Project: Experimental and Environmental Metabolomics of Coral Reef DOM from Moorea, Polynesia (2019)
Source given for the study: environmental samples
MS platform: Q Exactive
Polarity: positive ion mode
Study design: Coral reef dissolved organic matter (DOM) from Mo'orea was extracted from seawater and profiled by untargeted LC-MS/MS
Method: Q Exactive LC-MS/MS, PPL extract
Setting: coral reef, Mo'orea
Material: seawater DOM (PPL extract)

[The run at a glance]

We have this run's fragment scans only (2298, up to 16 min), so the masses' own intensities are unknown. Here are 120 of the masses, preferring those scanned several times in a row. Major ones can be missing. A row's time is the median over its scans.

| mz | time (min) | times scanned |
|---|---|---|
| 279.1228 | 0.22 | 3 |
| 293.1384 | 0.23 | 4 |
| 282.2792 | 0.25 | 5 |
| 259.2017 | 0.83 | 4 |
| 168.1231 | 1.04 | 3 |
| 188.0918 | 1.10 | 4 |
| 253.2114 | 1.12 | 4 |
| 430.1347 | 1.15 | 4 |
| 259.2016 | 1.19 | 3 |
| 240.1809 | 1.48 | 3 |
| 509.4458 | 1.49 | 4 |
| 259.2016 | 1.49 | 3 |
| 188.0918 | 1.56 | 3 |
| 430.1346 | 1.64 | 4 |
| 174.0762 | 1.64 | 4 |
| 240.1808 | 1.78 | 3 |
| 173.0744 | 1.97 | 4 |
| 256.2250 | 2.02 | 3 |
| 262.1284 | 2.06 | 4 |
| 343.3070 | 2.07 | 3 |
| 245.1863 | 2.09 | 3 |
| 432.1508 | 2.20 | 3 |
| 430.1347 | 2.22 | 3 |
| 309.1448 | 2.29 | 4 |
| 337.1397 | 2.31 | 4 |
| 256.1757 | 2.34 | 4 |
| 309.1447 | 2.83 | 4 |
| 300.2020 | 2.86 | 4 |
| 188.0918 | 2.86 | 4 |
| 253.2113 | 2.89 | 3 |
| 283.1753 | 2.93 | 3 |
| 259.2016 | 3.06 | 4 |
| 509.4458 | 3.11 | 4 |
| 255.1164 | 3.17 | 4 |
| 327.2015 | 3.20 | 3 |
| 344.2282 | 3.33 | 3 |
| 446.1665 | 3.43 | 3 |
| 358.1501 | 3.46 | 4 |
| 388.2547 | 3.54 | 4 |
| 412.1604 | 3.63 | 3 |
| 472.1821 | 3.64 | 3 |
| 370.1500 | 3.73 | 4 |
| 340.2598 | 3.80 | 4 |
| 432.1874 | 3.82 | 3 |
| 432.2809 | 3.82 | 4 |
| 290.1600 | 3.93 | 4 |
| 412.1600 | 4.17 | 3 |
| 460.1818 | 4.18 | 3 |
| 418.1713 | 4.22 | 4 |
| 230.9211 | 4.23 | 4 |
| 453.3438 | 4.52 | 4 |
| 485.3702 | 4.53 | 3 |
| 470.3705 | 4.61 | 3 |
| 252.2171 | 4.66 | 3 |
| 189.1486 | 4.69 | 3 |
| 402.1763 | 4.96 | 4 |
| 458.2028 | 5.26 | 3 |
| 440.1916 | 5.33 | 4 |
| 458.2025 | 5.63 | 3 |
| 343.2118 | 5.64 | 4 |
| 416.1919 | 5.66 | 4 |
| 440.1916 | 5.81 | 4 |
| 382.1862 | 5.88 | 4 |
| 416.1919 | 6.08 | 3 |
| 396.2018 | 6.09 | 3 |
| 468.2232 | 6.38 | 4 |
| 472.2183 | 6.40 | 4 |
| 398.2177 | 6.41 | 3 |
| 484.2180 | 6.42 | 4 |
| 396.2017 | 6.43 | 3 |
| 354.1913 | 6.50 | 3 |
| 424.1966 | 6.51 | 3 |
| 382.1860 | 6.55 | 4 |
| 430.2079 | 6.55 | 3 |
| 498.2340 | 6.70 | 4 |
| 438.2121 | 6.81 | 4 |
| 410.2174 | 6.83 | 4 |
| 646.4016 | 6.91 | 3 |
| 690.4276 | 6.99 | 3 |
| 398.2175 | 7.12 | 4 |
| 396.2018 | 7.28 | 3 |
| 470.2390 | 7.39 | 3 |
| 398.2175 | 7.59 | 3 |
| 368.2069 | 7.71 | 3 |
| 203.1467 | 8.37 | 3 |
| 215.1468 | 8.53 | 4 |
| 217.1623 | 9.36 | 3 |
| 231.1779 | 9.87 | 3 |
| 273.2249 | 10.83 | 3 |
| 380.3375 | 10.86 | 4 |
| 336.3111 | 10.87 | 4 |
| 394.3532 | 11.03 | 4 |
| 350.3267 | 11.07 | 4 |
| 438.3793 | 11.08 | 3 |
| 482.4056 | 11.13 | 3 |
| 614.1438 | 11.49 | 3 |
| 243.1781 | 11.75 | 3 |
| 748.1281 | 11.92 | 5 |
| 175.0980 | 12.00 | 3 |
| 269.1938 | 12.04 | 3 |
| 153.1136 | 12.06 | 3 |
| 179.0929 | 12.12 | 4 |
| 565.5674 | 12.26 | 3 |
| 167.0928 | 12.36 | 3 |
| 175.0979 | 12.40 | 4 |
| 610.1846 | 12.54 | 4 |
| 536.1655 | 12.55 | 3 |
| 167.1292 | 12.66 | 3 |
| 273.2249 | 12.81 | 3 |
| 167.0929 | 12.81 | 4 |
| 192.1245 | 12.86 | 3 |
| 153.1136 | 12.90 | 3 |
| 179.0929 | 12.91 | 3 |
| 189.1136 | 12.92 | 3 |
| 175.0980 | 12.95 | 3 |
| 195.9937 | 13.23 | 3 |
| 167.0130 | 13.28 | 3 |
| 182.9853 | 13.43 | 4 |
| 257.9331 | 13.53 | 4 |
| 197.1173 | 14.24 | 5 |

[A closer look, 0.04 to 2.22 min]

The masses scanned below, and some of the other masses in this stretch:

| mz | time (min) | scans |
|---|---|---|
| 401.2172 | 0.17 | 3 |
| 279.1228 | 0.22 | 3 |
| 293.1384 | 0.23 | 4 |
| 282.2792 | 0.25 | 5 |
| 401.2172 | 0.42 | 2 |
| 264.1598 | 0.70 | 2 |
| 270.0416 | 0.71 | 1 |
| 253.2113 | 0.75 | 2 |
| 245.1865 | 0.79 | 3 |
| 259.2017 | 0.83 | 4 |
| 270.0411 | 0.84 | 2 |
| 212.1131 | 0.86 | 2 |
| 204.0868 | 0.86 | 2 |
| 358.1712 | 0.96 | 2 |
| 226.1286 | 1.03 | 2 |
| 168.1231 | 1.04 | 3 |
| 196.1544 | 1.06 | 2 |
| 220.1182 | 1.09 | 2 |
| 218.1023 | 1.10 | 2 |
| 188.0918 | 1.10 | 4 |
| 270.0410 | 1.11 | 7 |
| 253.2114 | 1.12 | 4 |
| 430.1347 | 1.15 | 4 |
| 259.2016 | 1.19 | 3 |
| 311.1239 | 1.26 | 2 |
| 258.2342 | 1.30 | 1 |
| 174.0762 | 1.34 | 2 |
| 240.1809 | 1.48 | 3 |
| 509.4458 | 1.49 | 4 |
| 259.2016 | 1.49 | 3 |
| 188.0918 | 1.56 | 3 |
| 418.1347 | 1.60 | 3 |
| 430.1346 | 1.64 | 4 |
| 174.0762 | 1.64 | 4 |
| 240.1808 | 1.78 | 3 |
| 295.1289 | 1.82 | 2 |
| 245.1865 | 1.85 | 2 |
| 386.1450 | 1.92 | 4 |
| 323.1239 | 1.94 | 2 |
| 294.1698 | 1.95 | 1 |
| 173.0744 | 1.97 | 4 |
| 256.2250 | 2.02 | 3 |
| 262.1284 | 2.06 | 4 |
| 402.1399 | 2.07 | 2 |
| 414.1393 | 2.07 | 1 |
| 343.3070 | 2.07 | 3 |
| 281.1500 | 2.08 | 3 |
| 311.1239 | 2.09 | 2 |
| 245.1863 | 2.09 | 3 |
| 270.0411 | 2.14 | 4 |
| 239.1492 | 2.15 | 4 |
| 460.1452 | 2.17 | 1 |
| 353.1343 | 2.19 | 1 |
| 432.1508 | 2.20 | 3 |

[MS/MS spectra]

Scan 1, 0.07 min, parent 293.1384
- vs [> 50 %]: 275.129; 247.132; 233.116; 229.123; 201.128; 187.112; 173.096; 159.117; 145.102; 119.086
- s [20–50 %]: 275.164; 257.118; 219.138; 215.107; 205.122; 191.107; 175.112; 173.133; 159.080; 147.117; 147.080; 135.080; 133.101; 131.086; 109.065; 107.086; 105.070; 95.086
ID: Precursor loses 2 H2O to 257.118, CH2O2 to 247.132, C2H4O2 to 233.116, CH2O2 + H2O to 229.123. Low-mass fragments fit 173.133 C13H17+, 159.117 C12H15+, 147.117 C11H15+, 147.080 C10H11O+, 145.102 C11H13+, 135.080 C9H11O+, 133.101 C10H13+, 131.086 C10H11+, 119.086 C9H11+, 109.065 C7H9O+, 107.086 C8H11+, 105.070 C8H9+, 95.086 C7H11+. Formula: undetermined. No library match.

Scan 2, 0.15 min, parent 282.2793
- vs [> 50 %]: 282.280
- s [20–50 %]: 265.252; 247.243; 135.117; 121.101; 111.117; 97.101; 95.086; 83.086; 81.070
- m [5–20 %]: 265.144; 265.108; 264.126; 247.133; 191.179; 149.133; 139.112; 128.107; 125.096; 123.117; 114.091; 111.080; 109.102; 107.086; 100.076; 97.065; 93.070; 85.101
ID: A weak lead: FA 18:1 amide, C18H35NO, [M+H]+.
Annotated peaks: 81.070: C6H9+ | 83.086: C6H11+ | 85.101: C6H13+ | 93.070: C7H9+ | 95.086: C7H11+ | 97.065: C6H9O+ | 97.101: C7H13+ | 100.076: C5H10NO+ | 107.086: C8H11+ | 109.102: C8H13+ | 111.080: C7H11O+ | 111.117: C8H15+ | 114.091: C6H12NO+ | 121.101: C9H13+ | 123.117: C9H15+ | 125.096: C8H13O+ | 128.107: C7H14NO+ | 135.117: C10H15+ | 139.112: C9H15O+ | 149.133: C11H17+ | 247.243: C18H31+ loss of H2O + NH3 | 265.252: C18H33O+ loss of NH3 | 282.280: precursor

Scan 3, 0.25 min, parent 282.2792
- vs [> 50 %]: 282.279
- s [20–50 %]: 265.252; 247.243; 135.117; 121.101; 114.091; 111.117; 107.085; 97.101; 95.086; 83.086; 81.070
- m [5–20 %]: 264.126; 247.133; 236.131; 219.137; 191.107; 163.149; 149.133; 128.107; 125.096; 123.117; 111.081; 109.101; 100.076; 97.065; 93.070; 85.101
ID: A weak lead: FA 18:1 amide, C18H35NO, [M+H]+.
Annotated peaks: 81.070: C6H9+ | 83.086: C6H11+ | 85.101: C6H13+ | 93.070: C7H9+ | 95.086: C7H11+ | 97.065: C6H9O+ | 97.101: C7H13+ | 100.076: C5H10NO+ | 107.085: C8H11+ | 109.101: C8H13+ | 111.081: C7H11O+ | 111.117: C8H15+ | 114.091: C6H12NO+ | 121.101: C9H13+ | 123.117: C9H15+ | 125.096: C8H13O+ | 128.107: C7H14NO+ | 135.117: C10H15+ | 149.133: C11H17+ | 247.243: C18H31+ loss of H2O + NH3 | 265.252: C18H33O+ loss of NH3 | 282.279: precursor

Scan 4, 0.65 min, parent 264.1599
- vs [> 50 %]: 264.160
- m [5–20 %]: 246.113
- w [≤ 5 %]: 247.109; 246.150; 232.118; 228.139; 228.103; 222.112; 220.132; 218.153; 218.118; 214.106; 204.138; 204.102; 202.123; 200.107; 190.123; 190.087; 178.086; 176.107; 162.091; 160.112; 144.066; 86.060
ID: The ion is C15H22NO3+.
Annotated peaks: 86.060: C4H8NO+ | 144.066: C6H10NO3+ | 160.112: C11H14N+ | 162.091: C10H12NO+ | 176.107: C11H14NO+ loss of C4H8O2 | 178.086: C10H12NO2+ loss of C5H10O | 190.087: C11H12NO2+ loss of C4H10O | 190.123: C12H16NO+ loss of C3H6O2 | 200.107: C13H14NO+ | 202.123: C13H16NO+ loss of C2H6O2 | 204.102: C12H14NO2+ loss of C3H8O | 204.138: C13H18NO+ loss of C2H4O2 | 218.118: C13H16NO2+ loss of C2H6O | 222.112: C12H16NO3+ loss of C3H6 | 228.139: C15H18NO+ loss of 2 H2O | 246.150: C15H20NO2+ loss of H2O | 264.160: precursor

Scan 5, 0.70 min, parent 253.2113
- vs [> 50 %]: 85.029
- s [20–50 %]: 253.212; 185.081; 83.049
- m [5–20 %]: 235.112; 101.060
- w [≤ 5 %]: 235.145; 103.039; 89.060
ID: Formula: undetermined. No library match.

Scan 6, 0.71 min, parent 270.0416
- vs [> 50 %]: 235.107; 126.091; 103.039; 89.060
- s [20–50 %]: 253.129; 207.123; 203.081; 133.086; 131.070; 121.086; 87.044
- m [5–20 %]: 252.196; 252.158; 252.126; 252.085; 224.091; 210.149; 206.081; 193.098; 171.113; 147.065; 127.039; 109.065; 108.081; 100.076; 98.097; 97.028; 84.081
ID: Low-mass fragments fit 127.039 C6H7O3+, 109.065 C7H9O+, 108.081 C7H10N+, 103.039 C4H7O3+, 100.076 C5H10NO+, 97.028 C5H5O2+, 89.060 C4H9O2+, 87.044 C4H7O2+, 84.081 C5H10N+. Formula: undetermined. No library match.

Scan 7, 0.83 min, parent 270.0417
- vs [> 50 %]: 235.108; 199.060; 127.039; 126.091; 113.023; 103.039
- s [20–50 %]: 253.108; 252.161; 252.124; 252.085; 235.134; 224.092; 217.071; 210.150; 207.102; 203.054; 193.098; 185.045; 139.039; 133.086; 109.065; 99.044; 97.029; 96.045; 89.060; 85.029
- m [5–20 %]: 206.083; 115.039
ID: Low-mass fragments fit 139.039 C7H7O3+, 127.039 C6H7O3+, 115.039 C5H7O3+, 113.023 C5H5O3+, 109.065 C7H9O+, 103.039 C4H7O3+, 99.044 C5H7O2+, 97.029 C5H5O2+, 96.045 C5H6NO+, 89.060 C4H9O2+, 85.029 C4H5O2+. Formula: undetermined. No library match.

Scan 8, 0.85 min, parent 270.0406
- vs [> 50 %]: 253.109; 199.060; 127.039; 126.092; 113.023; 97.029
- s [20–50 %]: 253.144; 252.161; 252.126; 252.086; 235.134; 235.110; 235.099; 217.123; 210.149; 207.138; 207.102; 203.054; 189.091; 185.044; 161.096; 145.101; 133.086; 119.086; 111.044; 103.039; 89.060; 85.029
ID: Low-mass fragments fit 113.023 C5H5O3+, 103.039 C4H7O3+, 89.060 C4H9O2+, 85.029 C4H5O2+. Formula: undetermined. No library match.

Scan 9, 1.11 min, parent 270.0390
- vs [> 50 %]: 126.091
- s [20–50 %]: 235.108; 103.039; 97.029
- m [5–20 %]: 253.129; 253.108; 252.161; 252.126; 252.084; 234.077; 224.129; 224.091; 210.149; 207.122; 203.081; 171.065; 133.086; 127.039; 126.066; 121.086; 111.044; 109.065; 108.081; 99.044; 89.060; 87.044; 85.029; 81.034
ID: Low-mass fragments fit 133.086 C6H13O3+, 127.039 C6H7O3+, 126.066 C5H8N3O+, 121.086 C5H13O3+, 111.044 C6H7O2+, 103.039 C4H7O3+, 99.044 C5H7O2+, 97.029 C5H5O2+, 89.060 C4H9O2+, 87.044 C4H7O2+, 85.029 C4H5O2+, 81.034 C5H5O+. Formula: undetermined. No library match.

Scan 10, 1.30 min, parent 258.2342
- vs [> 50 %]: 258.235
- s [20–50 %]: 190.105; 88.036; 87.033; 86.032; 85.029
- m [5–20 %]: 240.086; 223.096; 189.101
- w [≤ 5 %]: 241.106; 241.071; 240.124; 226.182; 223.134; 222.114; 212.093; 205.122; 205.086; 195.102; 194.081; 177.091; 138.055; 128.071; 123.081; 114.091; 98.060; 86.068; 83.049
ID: Formula: undetermined. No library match.

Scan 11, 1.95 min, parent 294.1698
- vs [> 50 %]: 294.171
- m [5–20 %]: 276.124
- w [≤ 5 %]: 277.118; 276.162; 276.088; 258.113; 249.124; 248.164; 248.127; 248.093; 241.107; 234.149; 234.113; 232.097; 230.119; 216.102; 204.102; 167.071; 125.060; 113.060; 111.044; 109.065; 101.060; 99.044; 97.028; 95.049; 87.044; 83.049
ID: Tentative composition C16H24NO4+.
Annotated peaks: 83.049: C5H7O+ | 87.044: C4H7O2+ | 95.049: C6H7O+ | 97.028: C5H5O2+ | 99.044: C5H7O2+ | 101.060: C5H9O2+ | 109.065: C7H9O+ | 111.044: C6H7O2+ | 113.060: C6H9O2+ | 125.060: C7H9O2+ | 167.071: C9H11O3+ | 204.102: C12H14NO2+ loss of C4H10O2 | 216.102: C13H14NO2+ | 230.119: C14H16NO2+ | 232.097: C13H14NO3+ | 234.113: C13H16NO3+ loss of C3H8O | 234.149: C14H20NO2+ loss of C2H4O2 | 248.164: C15H22NO2+ loss of CH2O2 | 294.171: precursor

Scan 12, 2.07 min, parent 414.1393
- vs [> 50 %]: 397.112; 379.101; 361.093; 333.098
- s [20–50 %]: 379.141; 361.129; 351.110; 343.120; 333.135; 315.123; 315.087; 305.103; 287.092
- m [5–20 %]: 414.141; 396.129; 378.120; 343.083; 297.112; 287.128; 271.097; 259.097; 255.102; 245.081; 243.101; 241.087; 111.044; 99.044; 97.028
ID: Likely formula C18H20O10 ([M+NH4]+, ion C18H24NO10+).
Annotated peaks: 97.028: C5H5O2+ | 99.044: C5H7O2+ | 111.044: C6H7O2+ | 241.087: C15H13O3+ | 243.101: C15H15O3+ | 245.081: C14H13O4+ | 255.102: C16H15O3+ | 259.097: C15H15O4+ | 271.097: C16H15O4+ | 287.092: C16H15O5+ | 287.128: C17H19O4+ | 305.103: C16H17O6+ | 315.087: C17H15O6+ | 333.098: C17H17O7+ | 361.093: C18H17O8+ loss of 2 H2O + NH3 | 378.120: C18H20NO8+ loss of 2 H2O | 396.129: C18H22NO9+ loss of H2O | 397.112: C18H21O10+ loss of NH3 | 414.141: precursor

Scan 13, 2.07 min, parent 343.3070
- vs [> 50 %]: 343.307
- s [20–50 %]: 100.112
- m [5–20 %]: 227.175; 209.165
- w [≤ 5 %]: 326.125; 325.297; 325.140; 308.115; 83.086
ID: Tentatively N,N'-bis(6-aminohexyl)hexanediamide, NCCCCCCNC(=O)CCCCC(=O)NCCCCCCN (C18H38N4O2, [M+H]+).
Ranked candidates for C18H38N4O2 [M+H]+: N,N'-bis(6-aminohexyl)hexanediamide, NCCCCCCNC(=O)CCCCC(=O)NCCCCCCN, p=0.56 | something else, p=0.44
Annotated peaks: 83.086: C6H11+ | 100.112: C6H14N+ | 227.175: C12H23N2O2+ | 343.307: precursor

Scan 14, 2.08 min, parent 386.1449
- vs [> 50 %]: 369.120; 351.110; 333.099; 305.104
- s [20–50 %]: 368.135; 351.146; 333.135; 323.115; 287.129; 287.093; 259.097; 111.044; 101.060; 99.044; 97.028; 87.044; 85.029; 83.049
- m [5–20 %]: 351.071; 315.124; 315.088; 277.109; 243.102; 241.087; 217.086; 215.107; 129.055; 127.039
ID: The ion is C17H24NO9+.
Annotated peaks: 83.049: C5H7O+ | 85.029: C4H5O2+ | 87.044: C4H7O2+ | 97.028: C5H5O2+ | 99.044: C5H7O2+ | 101.060: C5H9O2+ | 111.044: C6H7O2+ | 127.039: C6H7O3+ | 129.055: C6H9O3+ | 215.107: C14H15O2+ | 217.086: C13H13O3+ | 241.087: C15H13O3+ | 243.102: C15H15O3+ | 259.097: C15H15O4+ | 315.088: C17H15O6+ | 368.135: C17H22NO8+ loss of H2O | 369.120: C17H21O9+ loss of NH3

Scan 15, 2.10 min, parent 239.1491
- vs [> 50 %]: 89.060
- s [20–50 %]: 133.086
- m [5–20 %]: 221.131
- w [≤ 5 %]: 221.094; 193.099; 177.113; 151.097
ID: Likely pentaethylene glycol, OCCOCCOCCOCCOCCO (C10H22O6, [M+H]+).
Ranked candidates for C10H22O6 [M+H]+: pentaethylene glycol, OCCOCCOCCOCCOCCO, p=0.82 | something else, p=0.18
Annotated peaks: 89.060: C4H9O2+ (piece *CCOCCO) | 133.086: C6H13O3+ (piece *CCOCCOCCO) | 177.113: C8H17O4+ (piece *CCOCCOCCOCCO)

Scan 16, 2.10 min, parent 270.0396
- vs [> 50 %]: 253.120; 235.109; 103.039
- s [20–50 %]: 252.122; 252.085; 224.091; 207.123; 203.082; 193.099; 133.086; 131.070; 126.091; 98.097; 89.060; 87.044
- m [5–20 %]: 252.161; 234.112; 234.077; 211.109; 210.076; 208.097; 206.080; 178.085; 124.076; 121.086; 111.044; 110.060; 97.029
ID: Low-mass fragments fit 133.086 C6H13O3+, 131.070 C6H11O3+, 111.044 C6H7O2+, 103.039 C4H7O3+, 97.029 C5H5O2+, 89.060 C4H9O2+, 87.044 C4H7O2+. Formula: undetermined. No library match.

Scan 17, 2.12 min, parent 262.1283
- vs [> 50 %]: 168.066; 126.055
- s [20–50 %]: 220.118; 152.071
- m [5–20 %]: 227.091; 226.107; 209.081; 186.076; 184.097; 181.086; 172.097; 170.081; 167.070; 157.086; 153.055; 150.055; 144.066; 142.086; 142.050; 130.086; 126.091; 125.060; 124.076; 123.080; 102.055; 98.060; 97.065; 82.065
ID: Tentative composition C11H20NO6+. This scan alone may not settle the call.
Annotated peaks: 97.065: C6H9O+ | 123.080: C8H11O+ | 125.060: C7H9O2+ | 150.055: C8H8NO2+ | 152.071: C8H10NO2+ | 153.055: C8H9O3+ | 157.086: C8H13O3+ | 167.070: C9H11O3+ | 168.066: C8H10NO3+ | 170.081: C8H12NO3+ loss of C3H8O3 | 172.097: C8H14NO3+ loss of C3H6O3 | 181.086: C10H13O3+ | 184.097: C9H14NO3+ loss of C2H6O3 | 186.076: C8H12NO4+ loss of C3H8O2 | 209.081: C11H13O4+ loss of 2 H2O + NH3 | 220.118: C9H18NO5+ loss of C2H2O | 226.107: C11H16NO4+ loss of 2 H2O | 227.091: C11H15O5+ loss of H2O + NH3

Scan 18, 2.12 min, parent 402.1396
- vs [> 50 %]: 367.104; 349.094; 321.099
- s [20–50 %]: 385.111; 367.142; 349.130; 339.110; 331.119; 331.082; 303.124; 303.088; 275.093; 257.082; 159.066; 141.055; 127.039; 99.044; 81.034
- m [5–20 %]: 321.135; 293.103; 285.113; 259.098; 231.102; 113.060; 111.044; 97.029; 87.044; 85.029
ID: Likely formula C17H20O10 ([M+NH4]+, ion C17H24NO10+).

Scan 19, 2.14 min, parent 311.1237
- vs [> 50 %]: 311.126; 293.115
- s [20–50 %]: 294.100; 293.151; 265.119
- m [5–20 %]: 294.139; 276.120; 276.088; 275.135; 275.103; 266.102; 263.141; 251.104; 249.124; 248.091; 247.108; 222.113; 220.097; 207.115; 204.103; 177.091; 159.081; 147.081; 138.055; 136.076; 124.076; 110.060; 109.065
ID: Likely formula C14H18N2O6 ([M+H]+, ion C14H19N2O6+).
Annotated peaks: 109.065: C7H9O+ | 110.060: C6H8NO+ | 124.076: C7H10NO+ | 136.076: C8H10NO+ | 138.055: C7H8NO2+ | 147.081: C10H11O+ | 159.081: C11H11O+ | 177.091: C11H13O2+ | 204.103: C12H14NO2+ | 220.097: C12H14NO3+ loss of C2H5NO3 | 222.113: C12H16NO3+ loss of C2H3NO3 | 247.108: C13H15N2O3+ loss of CH2O2 + H2O | 248.091: C13H14NO4+ loss of CH5NO2 | 249.124: C13H17N2O3+ loss of CH2O3 | 265.119: C13H17N2O4+ loss of CH2O2 | 275.103: C14H15N2O4+ loss of 2 H2O | 311.126: precursor

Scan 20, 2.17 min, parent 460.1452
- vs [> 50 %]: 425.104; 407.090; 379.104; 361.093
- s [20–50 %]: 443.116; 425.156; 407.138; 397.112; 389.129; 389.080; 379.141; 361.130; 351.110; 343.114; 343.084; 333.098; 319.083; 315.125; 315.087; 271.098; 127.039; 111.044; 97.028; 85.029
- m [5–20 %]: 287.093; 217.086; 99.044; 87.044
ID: The ion is C19H26NO12+. This scan alone may not settle the call.

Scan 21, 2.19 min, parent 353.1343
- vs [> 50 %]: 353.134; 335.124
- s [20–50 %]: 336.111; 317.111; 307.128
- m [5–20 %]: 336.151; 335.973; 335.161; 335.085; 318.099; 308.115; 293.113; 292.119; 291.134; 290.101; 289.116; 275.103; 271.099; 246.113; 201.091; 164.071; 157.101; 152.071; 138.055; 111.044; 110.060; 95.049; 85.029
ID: Tentative composition C16H21N2O7+.
Annotated peaks: 85.029: C4H5O2+ | 95.049: C6H7O+ | 110.060: C6H8NO+ | 111.044: C6H7O2+ | 138.055: C7H8NO2+ | 152.071: C8H10NO2+ | 157.101: C12H13+ | 164.071: C9H10NO2+ | 201.091: C13H13O2+ | 246.113: C14H16NO3+ | 275.103: C14H15N2O4+ loss of C2H6O3 | 289.116: C12H19NO7+• | 291.134: C15H19N2O4+ loss of CH2O3 | 292.119: C15H18NO5+ loss of CH3NO2 | 293.113: C14H17N2O5+ loss of C2H4O2 | 318.099: C16H16NO6+ loss of H2O + NH3 | 335.124: C16H19N2O6+ loss of H2O | 353.134: precursor

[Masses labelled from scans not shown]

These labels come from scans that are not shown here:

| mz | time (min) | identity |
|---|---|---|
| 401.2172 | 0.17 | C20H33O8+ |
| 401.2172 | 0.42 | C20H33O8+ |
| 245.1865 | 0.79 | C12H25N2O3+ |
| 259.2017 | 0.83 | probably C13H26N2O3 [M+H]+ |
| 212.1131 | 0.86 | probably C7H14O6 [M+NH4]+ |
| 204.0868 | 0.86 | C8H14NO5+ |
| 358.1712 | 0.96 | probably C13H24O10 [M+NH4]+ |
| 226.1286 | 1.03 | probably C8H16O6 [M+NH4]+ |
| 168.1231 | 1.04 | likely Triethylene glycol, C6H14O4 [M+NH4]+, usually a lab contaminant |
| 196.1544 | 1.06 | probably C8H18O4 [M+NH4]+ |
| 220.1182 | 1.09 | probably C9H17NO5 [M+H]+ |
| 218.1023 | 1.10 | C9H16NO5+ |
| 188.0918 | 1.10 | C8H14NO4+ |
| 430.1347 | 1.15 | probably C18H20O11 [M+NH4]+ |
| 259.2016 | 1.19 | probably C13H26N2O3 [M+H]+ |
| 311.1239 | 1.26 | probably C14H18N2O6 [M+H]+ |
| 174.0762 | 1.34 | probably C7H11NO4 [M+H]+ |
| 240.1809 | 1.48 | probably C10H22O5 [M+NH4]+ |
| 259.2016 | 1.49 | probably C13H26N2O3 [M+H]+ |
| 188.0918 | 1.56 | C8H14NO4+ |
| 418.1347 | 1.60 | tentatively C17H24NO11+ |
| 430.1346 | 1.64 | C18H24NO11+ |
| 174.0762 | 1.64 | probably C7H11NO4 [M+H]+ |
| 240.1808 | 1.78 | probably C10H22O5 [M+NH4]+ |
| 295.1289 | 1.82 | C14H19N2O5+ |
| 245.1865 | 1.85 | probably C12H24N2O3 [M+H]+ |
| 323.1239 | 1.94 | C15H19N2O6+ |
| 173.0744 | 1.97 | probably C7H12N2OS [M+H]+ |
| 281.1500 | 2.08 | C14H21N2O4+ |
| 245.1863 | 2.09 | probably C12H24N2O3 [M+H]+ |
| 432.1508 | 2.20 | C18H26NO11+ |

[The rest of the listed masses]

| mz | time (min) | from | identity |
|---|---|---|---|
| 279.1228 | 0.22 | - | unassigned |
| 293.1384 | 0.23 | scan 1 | unassigned |
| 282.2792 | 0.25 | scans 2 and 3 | tentatively FA 18:1 amide, C18H35NO [M+H]+, usually a lab contaminant |
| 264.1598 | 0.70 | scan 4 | C15H22NO3+ |
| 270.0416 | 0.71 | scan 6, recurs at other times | unassigned (perhaps background, or a peak's tail) |
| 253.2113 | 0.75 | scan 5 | unassigned |
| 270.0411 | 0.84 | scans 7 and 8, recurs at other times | unassigned (perhaps background, or a peak's tail) |
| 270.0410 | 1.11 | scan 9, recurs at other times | unassigned (perhaps background, or a peak's tail) |
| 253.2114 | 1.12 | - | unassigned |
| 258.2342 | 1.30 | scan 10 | unassigned |
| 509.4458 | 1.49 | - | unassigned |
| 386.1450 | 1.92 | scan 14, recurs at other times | C17H24NO9+ (perhaps background, or a peak's tail) |
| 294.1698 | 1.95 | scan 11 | tentatively C16H24NO4+ |
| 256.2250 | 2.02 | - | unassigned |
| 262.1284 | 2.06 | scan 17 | tentatively C11H20NO6+ |
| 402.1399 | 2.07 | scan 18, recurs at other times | probably C17H20O10 [M+NH4]+ (perhaps background, or a peak's tail) |
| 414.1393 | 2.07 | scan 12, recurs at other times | probably C18H20O10 [M+NH4]+ (perhaps background, or a peak's tail) |
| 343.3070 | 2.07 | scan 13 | tentatively N,N'-bis(6-aminohexyl)hexanediamide, C18H38N4O2 [M+H]+, usually a lab contaminant |
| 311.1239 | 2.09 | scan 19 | probably C14H18N2O6 [M+H]+ |
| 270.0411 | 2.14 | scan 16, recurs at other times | unassigned (perhaps background, or a peak's tail) |
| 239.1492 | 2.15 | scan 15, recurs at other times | likely pentaethylene glycol, C10H22O6 [M+H]+, usually a lab contaminant (perhaps background, or a peak's tail) |
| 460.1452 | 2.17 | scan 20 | probably C19H26NO12+ |
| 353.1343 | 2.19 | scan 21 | tentatively C16H21N2O7+ |